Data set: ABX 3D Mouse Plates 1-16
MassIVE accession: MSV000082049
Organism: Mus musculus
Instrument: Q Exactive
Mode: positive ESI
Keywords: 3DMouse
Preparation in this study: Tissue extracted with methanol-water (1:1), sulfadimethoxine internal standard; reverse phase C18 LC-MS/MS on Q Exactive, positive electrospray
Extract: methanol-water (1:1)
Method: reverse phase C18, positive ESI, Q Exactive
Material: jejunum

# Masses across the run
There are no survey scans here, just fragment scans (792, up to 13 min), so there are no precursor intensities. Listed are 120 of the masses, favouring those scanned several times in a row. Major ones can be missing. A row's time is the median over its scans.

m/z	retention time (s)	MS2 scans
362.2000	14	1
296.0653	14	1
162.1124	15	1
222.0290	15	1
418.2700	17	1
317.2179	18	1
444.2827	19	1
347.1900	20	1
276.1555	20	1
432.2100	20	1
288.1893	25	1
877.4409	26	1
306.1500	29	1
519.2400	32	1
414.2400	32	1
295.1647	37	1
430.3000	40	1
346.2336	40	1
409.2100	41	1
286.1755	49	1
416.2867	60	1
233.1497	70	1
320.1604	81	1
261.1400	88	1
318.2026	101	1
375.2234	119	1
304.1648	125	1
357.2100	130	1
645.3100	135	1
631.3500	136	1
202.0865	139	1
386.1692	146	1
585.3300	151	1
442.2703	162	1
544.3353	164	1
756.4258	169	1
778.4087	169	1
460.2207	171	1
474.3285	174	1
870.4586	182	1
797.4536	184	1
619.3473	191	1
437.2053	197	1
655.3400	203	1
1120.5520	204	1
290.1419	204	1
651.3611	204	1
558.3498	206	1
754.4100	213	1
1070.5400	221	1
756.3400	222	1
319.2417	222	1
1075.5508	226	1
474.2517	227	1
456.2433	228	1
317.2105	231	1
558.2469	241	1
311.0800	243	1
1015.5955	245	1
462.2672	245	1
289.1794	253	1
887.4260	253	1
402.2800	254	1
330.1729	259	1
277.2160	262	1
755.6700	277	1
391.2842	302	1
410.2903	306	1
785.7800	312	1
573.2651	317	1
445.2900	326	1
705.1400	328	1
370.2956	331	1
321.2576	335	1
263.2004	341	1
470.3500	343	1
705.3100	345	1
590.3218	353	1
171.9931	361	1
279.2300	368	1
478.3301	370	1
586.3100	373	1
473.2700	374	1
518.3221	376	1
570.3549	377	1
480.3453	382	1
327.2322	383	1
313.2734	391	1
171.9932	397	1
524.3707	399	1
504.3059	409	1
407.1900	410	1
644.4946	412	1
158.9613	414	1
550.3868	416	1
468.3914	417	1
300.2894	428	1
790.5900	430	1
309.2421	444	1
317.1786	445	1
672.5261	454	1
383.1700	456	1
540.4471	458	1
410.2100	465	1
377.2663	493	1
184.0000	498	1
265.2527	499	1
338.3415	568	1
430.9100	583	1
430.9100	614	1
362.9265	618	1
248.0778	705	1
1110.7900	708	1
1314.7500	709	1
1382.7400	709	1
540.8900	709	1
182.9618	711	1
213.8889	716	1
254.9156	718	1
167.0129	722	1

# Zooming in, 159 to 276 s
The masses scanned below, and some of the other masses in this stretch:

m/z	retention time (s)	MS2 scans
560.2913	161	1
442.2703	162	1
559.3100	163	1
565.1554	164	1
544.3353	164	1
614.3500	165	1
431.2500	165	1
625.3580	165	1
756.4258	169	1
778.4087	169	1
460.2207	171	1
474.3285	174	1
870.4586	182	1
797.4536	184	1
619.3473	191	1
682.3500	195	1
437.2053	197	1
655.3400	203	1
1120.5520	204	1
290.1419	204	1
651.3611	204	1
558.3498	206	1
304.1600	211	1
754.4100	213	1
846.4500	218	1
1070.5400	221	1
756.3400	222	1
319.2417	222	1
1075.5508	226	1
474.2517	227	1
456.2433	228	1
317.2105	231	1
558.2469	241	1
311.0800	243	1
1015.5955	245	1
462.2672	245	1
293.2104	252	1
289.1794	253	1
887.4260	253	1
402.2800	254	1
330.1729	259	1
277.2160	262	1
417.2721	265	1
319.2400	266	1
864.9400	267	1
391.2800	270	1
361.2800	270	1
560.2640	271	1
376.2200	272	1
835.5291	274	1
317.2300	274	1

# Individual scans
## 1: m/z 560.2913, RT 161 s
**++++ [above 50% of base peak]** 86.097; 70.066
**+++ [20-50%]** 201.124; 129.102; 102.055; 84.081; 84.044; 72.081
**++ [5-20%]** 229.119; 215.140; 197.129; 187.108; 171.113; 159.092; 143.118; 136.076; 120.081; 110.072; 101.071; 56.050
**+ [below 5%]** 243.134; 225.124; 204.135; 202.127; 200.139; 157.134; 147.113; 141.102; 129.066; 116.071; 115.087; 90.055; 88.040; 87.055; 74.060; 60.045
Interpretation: Ion formula probably C24H42N5O10+. This scan alone may not settle the call. (p = 0.83).
Annotated peaks: 56.050 C3H6N+ | 70.066 C4H8N+ | 72.081 C4H10N+ | 74.060 C3H8NO+ | 84.044 C4H6NO+ | 84.081 C5H10N+ | 86.097 C5H12N+ | 101.071 C4H9N2O+ | 102.055 C4H8NO2+ | 110.072 C5H8N3+ | 120.081 C8H10N+ | 129.102 C6H13N2O+ | 136.076 C8H10NO+ | 143.118 C7H15N2O+ | 147.113 C6H15N2O2+ | 159.092 C10H11N2+ | 171.113 C8H15N2O2+ | 187.108 C8H15N2O3+ | 197.129 C10H17N2O2+ | 201.124 C9H17N2O3+ | 215.140 C10H19N2O3+ | 229.119 C10H17N2O4+ | 243.134 C11H19N2O4+

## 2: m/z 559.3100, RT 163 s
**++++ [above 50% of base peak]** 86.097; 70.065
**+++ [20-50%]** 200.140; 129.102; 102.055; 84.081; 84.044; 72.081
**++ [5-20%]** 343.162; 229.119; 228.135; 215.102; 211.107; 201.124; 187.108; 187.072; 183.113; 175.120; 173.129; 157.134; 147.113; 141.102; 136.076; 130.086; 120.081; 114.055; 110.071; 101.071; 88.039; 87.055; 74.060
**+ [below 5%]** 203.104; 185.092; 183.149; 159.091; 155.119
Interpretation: Fragments with one fitting formula: 173.129 C8H17N2O2+, 157.134 C8H17N2O+, 147.113 C6H15N2O2+, 141.102 C7H13N2O+, 136.076 C8H10NO+, 130.086 C6H12NO2+, 129.102 C6H13N2O+, 120.081 C8H10N+, 114.055 C5H8NO2+, 110.071 C5H8N3+, 102.055 C4H8NO2+, 101.071 C4H9N2O+, 88.039 C3H6NO2+, 87.055 C3H7N2O+, 86.097 C5H12N+, 84.081 C5H10N+, 84.044 C4H6NO+, 74.060 C3H8NO+, 72.081 C4H10N+, 70.065 C4H8N+. Often a marker: 110.071 (histidine immonium), 86.097 (leucine or isoleucine immonium), 84.081 (lysine or pipecolate immonium); isomers are possible. Formula: undetermined. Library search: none.

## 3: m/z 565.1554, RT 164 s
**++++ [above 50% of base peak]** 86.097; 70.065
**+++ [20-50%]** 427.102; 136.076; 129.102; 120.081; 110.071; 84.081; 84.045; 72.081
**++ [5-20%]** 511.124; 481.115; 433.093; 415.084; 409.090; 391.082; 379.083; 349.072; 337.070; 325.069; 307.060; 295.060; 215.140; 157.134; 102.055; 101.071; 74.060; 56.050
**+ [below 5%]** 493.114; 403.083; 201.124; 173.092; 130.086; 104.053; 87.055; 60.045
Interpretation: Mass differences fit 3 H2O to 511.124. Fragments with one fitting formula: 157.134 C8H17N2O+, 136.076 C8H10NO+, 129.102 C6H13N2O+, 120.081 C8H10N+, 110.071 C5H8N3+, 102.055 C4H8NO2+, 101.071 C4H9N2O+, 86.097 C5H12N+, 84.081 C5H10N+, 84.045 C4H6NO+, 74.060 C3H8NO+, 72.081 C4H10N+, 70.065 C4H8N+, 56.050 C3H6N+. Often a marker: 136.076 (tyrosine immonium), 120.081 (phenylalanine immonium), 110.071 (histidine immonium); isomers are possible. Formula: undetermined. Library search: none.

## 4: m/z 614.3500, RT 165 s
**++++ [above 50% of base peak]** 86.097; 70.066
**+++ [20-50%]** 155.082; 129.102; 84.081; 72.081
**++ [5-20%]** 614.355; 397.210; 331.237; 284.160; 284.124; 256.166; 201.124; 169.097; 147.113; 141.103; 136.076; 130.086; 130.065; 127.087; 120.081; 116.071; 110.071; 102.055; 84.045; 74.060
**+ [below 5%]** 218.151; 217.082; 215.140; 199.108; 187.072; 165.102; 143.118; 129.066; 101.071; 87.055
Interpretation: Ion formula probably C27H48N7O9+. (p = 0.70).
Annotated peaks: 70.066 C4H8N+ | 72.081 C4H10N+ | 74.060 C3H8NO+ | 84.045 C4H6NO+ | 84.081 C5H10N+ | 86.097 C5H12N+ | 102.055 C4H8NO2+ | 110.071 C5H8N3+ | 116.071 C5H10NO2+ | 120.081 C8H10N+ | 127.087 C6H11N2O+ | 129.102 C6H13N2O+ | 130.065 C9H8N+ | 130.086 C6H12NO2+ | 136.076 C8H10NO+ | 141.103 C7H13N2O+ | 147.113 C6H15N2O2+ | 155.082 C7H11N2O2+ | 169.097 C8H13N2O2+ | 201.124 C9H17N2O3+ | 218.151 C9H20N3O3+ | 256.166 C12H22N3O3+ | 284.124 C12H18N3O5+ | 284.160 C13H22N3O4+ | 614.355 C27H48N7O9+ precursor

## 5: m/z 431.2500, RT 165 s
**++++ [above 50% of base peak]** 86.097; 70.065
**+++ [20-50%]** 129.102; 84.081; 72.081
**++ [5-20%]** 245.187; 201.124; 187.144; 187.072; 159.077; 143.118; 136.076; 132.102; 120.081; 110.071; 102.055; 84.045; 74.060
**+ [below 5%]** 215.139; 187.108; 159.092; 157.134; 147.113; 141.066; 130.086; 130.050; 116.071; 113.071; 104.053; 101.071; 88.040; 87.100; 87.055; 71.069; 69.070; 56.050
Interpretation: Tentatively CCC(C)C(N)C(=O)NC(C)C(=O)NC(C(=O)NC(CCC(=O)O)C(=O)O)C(C)C or a related isomer (C19H34N4O7, [M+H]+). (p = 0.51).
Annotated peaks: 70.065 C4H8N+ | 72.081 C4H10N+ | 74.060 C3H8NO+ | 84.045 C4H6NO+ | 84.081 C5H10N+ | 86.097 C5H12N+ | 87.055 C3H7N2O+ | 102.055 C4H8NO2+ | 110.071 C5H8N3+ | 116.071 C5H10NO2+ | 120.081 C8H10N+ | 129.102 C6H13N2O+ | 132.102 C6H14NO2+ | 136.076 C8H10NO+ | 143.118 C7H15N2O+ | 147.113 C6H15N2O2+ | 157.134 C8H17N2O+ | 159.077 C6H11N2O3+ | 187.072 C7H11N2O4+ | 187.144 C9H19N2O2+ | 201.124 C9H17N2O3+ | 245.187 C12H25N2O3+

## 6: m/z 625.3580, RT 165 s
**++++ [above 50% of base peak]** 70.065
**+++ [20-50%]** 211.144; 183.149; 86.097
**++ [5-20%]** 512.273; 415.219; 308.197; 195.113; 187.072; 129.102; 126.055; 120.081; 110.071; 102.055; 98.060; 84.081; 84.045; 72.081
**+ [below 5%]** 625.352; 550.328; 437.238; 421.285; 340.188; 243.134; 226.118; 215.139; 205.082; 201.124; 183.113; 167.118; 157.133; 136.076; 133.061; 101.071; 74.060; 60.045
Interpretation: C29H49N6O9+; most likely C29H48N6O9 as [M+H]+. No structure assigned. (p = 0.88). Class: Polypeptides.
Annotated peaks: 70.065 C4H8N+ | 72.081 C4H10N+ | 84.045 C4H6NO+ | 84.081 C5H10N+ | 86.097 C5H12N+ | 98.060 C5H8NO+ | 102.055 C4H8NO2+ | 110.071 C5H8N3+ | 120.081 C8H10N+ | 126.055 C6H8NO2+ | 129.102 C6H13N2O+ | 136.076 C8H10NO+ | 183.149 C10H19N2O+ | 187.072 C7H11N2O4+ | 195.113 C10H15N2O2+ | 211.144 C11H19N2O2+ | 215.139 C10H19N2O3+ | 308.197 C16H26N3O3+ | 415.219 C18H31N4O7+ | 512.273 C23H38N5O8+ | 625.352 C29H49N6O9+ precursor

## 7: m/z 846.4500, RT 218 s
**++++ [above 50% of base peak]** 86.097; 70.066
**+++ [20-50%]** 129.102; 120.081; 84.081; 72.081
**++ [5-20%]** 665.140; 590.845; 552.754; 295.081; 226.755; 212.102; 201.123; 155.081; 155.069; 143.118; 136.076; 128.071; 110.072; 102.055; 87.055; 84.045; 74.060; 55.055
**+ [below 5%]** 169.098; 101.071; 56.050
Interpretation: Fragments with one fitting formula: 143.118 C7H15N2O+, 136.076 C8H10NO+, 129.102 C6H13N2O+, 128.071 C6H10NO2+, 120.081 C8H10N+, 102.055 C4H8NO2+, 87.055 C3H7N2O+, 86.097 C5H12N+, 84.081 C5H10N+, 84.045 C4H6NO+, 74.060 C3H8NO+, 72.081 C4H10N+, 70.066 C4H8N+, 55.055 C4H7+. Often a marker: 120.081 (phenylalanine immonium), 86.097 (leucine or isoleucine immonium), 84.081 (lysine or pipecolate immonium); isomers are possible. Formula: undetermined. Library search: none.

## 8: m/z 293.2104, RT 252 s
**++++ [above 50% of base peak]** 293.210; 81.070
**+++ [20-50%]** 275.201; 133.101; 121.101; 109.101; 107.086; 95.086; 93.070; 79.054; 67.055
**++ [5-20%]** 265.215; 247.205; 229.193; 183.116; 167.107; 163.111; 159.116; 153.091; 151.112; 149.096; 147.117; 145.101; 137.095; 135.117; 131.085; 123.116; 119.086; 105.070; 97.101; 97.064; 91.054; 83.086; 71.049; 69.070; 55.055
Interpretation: FA 18:2;O3, C18H32O5, [M+H-2H2O]+ (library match). (fatty acid).
Annotated peaks: 55.055 C4H7+ | 67.055 C5H7+ | 69.070 C5H9+ | 79.054 C6H7+ | 81.070 C6H9+ | 83.086 C6H11+ | 91.054 C7H7+ | 93.070 C7H9+ | 95.086 C7H11+ | 97.064 C6H9O+ | 97.101 C7H13+ | 105.070 C8H9+ | 107.086 C8H11+ | 109.101 C8H13+ | 119.086 C9H11+ | 121.101 C9H13+ | 123.116 C9H15+ | 131.085 C10H11+ | 133.101 C10H13+ | 135.117 C10H15+ | 137.095 C9H13O+ | 145.101 C11H13+ | 147.117 C11H15+ | 149.096 C10H13O+ | 151.112 C10H15O+ | 159.116 C12H15+ | 275.201 C18H27O2+ (loss of H2O) | 293.210 C18H29O3+ precursor

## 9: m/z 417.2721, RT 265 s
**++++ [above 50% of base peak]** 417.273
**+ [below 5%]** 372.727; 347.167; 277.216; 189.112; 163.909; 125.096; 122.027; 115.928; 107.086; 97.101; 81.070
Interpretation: C22H38N2NaO4+; most likely C22H38N2O4 as [M+Na]+. No structure assigned. This ion alone may not settle the call. (p = 0.78).
Annotated peaks: 81.070 C6H9+ | 97.101 C7H13+ | 107.086 C8H11+ | 125.096 C8H13O+ | 189.112 C9H17O4+ | 277.216 C18H29O2+ | 417.273 C22H38N2NaO4+ precursor

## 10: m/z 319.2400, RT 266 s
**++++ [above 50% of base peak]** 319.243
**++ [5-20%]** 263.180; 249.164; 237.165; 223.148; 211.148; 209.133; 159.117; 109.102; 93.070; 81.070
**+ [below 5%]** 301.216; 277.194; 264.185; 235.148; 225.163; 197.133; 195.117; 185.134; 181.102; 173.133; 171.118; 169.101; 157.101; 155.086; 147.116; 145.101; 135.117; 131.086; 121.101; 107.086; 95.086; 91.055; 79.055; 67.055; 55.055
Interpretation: Ion formula probably C24H31+. (p = 0.77).
Annotated peaks: 55.055 C4H7+ | 67.055 C5H7+ | 79.055 C6H7+ | 81.070 C6H9+ | 91.055 C7H7+ | 93.070 C7H9+ | 95.086 C7H11+ | 107.086 C8H11+ | 109.102 C8H13+ | 121.101 C9H13+ | 131.086 C10H11+ | 135.117 C10H15+ | 145.101 C11H13+ | 147.116 C11H15+ | 155.086 C12H11+ | 157.101 C12H13+ | 159.117 C12H15+ | 169.101 C13H13+ | 171.118 C13H15+ | 173.133 C13H17+ | 195.117 C15H15+ | 197.133 C15H17+ | 209.133 C16H17+ | 211.148 C16H19+ | 223.148 C17H19+ (loss of C7H12) | 225.163 C17H21+ (loss of C7H10) | 235.148 C18H19+ (loss of C6H12) | 237.165 C18H21+ (loss of C6H10) | 249.164 C19H21+ (loss of C5H10) | 263.180 C20H23+ (loss of C4H8) | 277.194 C21H25+ (loss of C3H6) | 319.243 C24H31+ precursor

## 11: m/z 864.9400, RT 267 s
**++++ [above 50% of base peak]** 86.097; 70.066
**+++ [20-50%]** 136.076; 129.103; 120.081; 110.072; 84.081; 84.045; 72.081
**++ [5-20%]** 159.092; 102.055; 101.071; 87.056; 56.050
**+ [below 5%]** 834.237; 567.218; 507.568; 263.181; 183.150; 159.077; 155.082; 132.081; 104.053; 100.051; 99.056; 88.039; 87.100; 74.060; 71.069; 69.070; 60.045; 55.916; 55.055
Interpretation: Fragments with one fitting formula: 159.092 C10H11N2+, 136.076 C8H10NO+, 129.103 C6H13N2O+, 120.081 C8H10N+, 102.055 C4H8NO2+, 101.071 C4H9N2O+, 87.056 C3H7N2O+, 86.097 C5H12N+, 84.081 C5H10N+, 84.045 C4H6NO+, 72.081 C4H10N+, 70.066 C4H8N+, 56.050 C3H6N+. Often a marker: 136.076 (tyrosine immonium), 120.081 (phenylalanine immonium), 86.097 (leucine or isoleucine immonium); isomers are possible. Formula: undetermined. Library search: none.

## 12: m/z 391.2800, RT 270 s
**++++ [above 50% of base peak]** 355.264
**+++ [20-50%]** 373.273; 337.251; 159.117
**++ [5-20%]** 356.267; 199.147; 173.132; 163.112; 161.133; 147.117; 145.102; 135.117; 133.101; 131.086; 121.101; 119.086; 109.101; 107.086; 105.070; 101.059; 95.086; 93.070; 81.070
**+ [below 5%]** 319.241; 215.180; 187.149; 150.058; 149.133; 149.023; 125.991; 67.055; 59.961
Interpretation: Fragments with one fitting formula: 173.132 C13H17+, 163.112 C11H15O+, 161.133 C12H17+, 159.117 C12H15+, 147.117 C11H15+, 145.102 C11H13+, 135.117 C10H15+, 133.101 C10H13+, 131.086 C10H11+, 121.101 C9H13+, 119.086 C9H11+, 109.101 C8H13+, 107.086 C8H11+, 105.070 C8H9+, 95.086 C7H11+, 93.070 C7H9+, 81.070 C6H9+. Formula: undetermined. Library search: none.

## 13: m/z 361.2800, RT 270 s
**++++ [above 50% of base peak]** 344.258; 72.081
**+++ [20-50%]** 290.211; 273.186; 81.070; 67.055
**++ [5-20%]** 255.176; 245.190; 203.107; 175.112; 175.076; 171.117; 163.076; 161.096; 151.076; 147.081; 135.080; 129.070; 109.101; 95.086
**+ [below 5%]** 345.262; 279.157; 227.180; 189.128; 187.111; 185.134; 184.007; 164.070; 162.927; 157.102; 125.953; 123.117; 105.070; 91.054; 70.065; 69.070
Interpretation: Fragments with one fitting formula: 129.070 C10H9+, 109.101 C8H13+, 95.086 C7H11+, 81.070 C6H9+, 72.081 C4H10N+, 67.055 C5H7+. Formula: undetermined. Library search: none.

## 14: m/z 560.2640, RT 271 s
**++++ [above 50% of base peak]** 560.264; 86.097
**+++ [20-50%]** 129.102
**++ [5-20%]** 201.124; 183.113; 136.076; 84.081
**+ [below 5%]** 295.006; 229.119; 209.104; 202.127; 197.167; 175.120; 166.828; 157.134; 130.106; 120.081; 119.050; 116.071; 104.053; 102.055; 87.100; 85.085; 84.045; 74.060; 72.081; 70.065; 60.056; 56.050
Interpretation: Fragments with one fitting formula: 136.076 C8H10NO+, 129.102 C6H13N2O+, 86.097 C5H12N+, 84.081 C5H10N+, 70.065 C4H8N+, 56.050 C3H6N+. Often a marker: 136.076 (tyrosine immonium), 86.097 (leucine or isoleucine immonium), 84.081 (lysine or pipecolate immonium); isomers are possible. Formula: undetermined. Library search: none.

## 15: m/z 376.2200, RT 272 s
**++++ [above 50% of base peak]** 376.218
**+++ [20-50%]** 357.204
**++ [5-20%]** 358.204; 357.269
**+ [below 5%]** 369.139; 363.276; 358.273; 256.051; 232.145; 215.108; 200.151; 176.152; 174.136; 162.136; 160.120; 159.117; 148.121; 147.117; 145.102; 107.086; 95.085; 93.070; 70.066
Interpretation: Fragments with one fitting formula: 159.117 C12H15+, 147.117 C11H15+, 145.102 C11H13+, 107.086 C8H11+, 95.085 C7H11+, 93.070 C7H9+, 70.066 C4H8N+. Formula: undetermined. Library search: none.

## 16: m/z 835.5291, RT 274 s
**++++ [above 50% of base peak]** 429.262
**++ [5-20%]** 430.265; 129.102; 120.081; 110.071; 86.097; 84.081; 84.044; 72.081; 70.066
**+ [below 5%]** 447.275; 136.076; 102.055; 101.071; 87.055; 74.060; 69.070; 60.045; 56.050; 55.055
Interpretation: Fragments with one fitting formula: 129.102 C6H13N2O+, 120.081 C8H10N+, 110.071 C5H8N3+, 86.097 C5H12N+, 84.081 C5H10N+, 84.044 C4H6NO+, 72.081 C4H10N+, 70.066 C4H8N+. Often a marker: 86.097 (leucine or isoleucine immonium); isomers are possible. Formula: undetermined. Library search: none.

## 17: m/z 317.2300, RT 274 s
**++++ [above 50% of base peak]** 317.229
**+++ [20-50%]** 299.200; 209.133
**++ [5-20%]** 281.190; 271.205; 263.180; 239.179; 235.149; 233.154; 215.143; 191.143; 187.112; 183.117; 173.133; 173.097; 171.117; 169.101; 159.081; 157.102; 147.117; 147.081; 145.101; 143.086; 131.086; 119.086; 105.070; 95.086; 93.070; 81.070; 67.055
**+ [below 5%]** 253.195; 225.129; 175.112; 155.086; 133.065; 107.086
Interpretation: Fragments with one fitting formula: 173.133 C13H17+, 171.117 C13H15+, 157.102 C12H13+, 147.117 C11H15+, 145.101 C11H13+, 143.086 C11H11+, 131.086 C10H11+, 119.086 C9H11+, 107.086 C8H11+, 105.070 C8H9+, 95.086 C7H11+, 93.070 C7H9+, 81.070 C6H9+, 67.055 C5H7+. Formula: undetermined. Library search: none.

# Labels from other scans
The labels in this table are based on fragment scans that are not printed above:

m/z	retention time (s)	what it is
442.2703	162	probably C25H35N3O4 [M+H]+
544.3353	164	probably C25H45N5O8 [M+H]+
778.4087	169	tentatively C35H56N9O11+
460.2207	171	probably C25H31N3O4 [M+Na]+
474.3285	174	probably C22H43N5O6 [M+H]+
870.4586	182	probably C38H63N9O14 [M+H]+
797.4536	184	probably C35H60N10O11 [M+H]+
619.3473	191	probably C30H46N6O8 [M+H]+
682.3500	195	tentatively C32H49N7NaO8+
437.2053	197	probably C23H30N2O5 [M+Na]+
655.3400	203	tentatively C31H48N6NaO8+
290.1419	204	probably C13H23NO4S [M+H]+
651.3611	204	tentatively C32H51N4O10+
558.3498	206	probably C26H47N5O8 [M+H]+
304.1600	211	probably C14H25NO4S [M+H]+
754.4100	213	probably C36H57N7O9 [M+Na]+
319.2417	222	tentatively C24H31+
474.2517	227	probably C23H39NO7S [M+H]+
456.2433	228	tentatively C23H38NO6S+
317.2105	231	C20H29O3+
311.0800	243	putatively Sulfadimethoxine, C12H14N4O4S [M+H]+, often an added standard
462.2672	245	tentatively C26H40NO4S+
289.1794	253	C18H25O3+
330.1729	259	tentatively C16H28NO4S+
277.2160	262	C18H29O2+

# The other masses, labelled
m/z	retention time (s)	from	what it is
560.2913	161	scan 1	tentatively C24H42N5O10+
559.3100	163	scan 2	unassigned
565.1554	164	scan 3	unassigned
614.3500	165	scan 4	tentatively C27H48N7O9+
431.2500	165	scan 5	tentatively CCC(C)C(N)C(=O)NC(C)C(=O)NC(C(=O)NC(CCC(=O)O)C(=O)O)C(C)C or an isomer, C19H34N4O7 [M+H]+
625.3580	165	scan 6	probably C29H48N6O9 [M+H]+
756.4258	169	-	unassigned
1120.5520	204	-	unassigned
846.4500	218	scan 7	unassigned
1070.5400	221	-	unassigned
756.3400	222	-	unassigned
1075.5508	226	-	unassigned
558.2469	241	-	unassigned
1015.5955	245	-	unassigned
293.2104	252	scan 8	putatively FA 18:2;O3, C18H32O5 [M+H-2H2O]+
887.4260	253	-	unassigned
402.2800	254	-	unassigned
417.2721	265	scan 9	probably C22H38N2O4 [M+Na]+
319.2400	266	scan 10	tentatively C24H31+
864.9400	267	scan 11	unassigned
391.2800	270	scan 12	unassigned
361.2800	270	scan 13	unassigned
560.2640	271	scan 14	unassigned
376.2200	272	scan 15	unassigned
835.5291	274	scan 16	unassigned
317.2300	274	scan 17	unassigned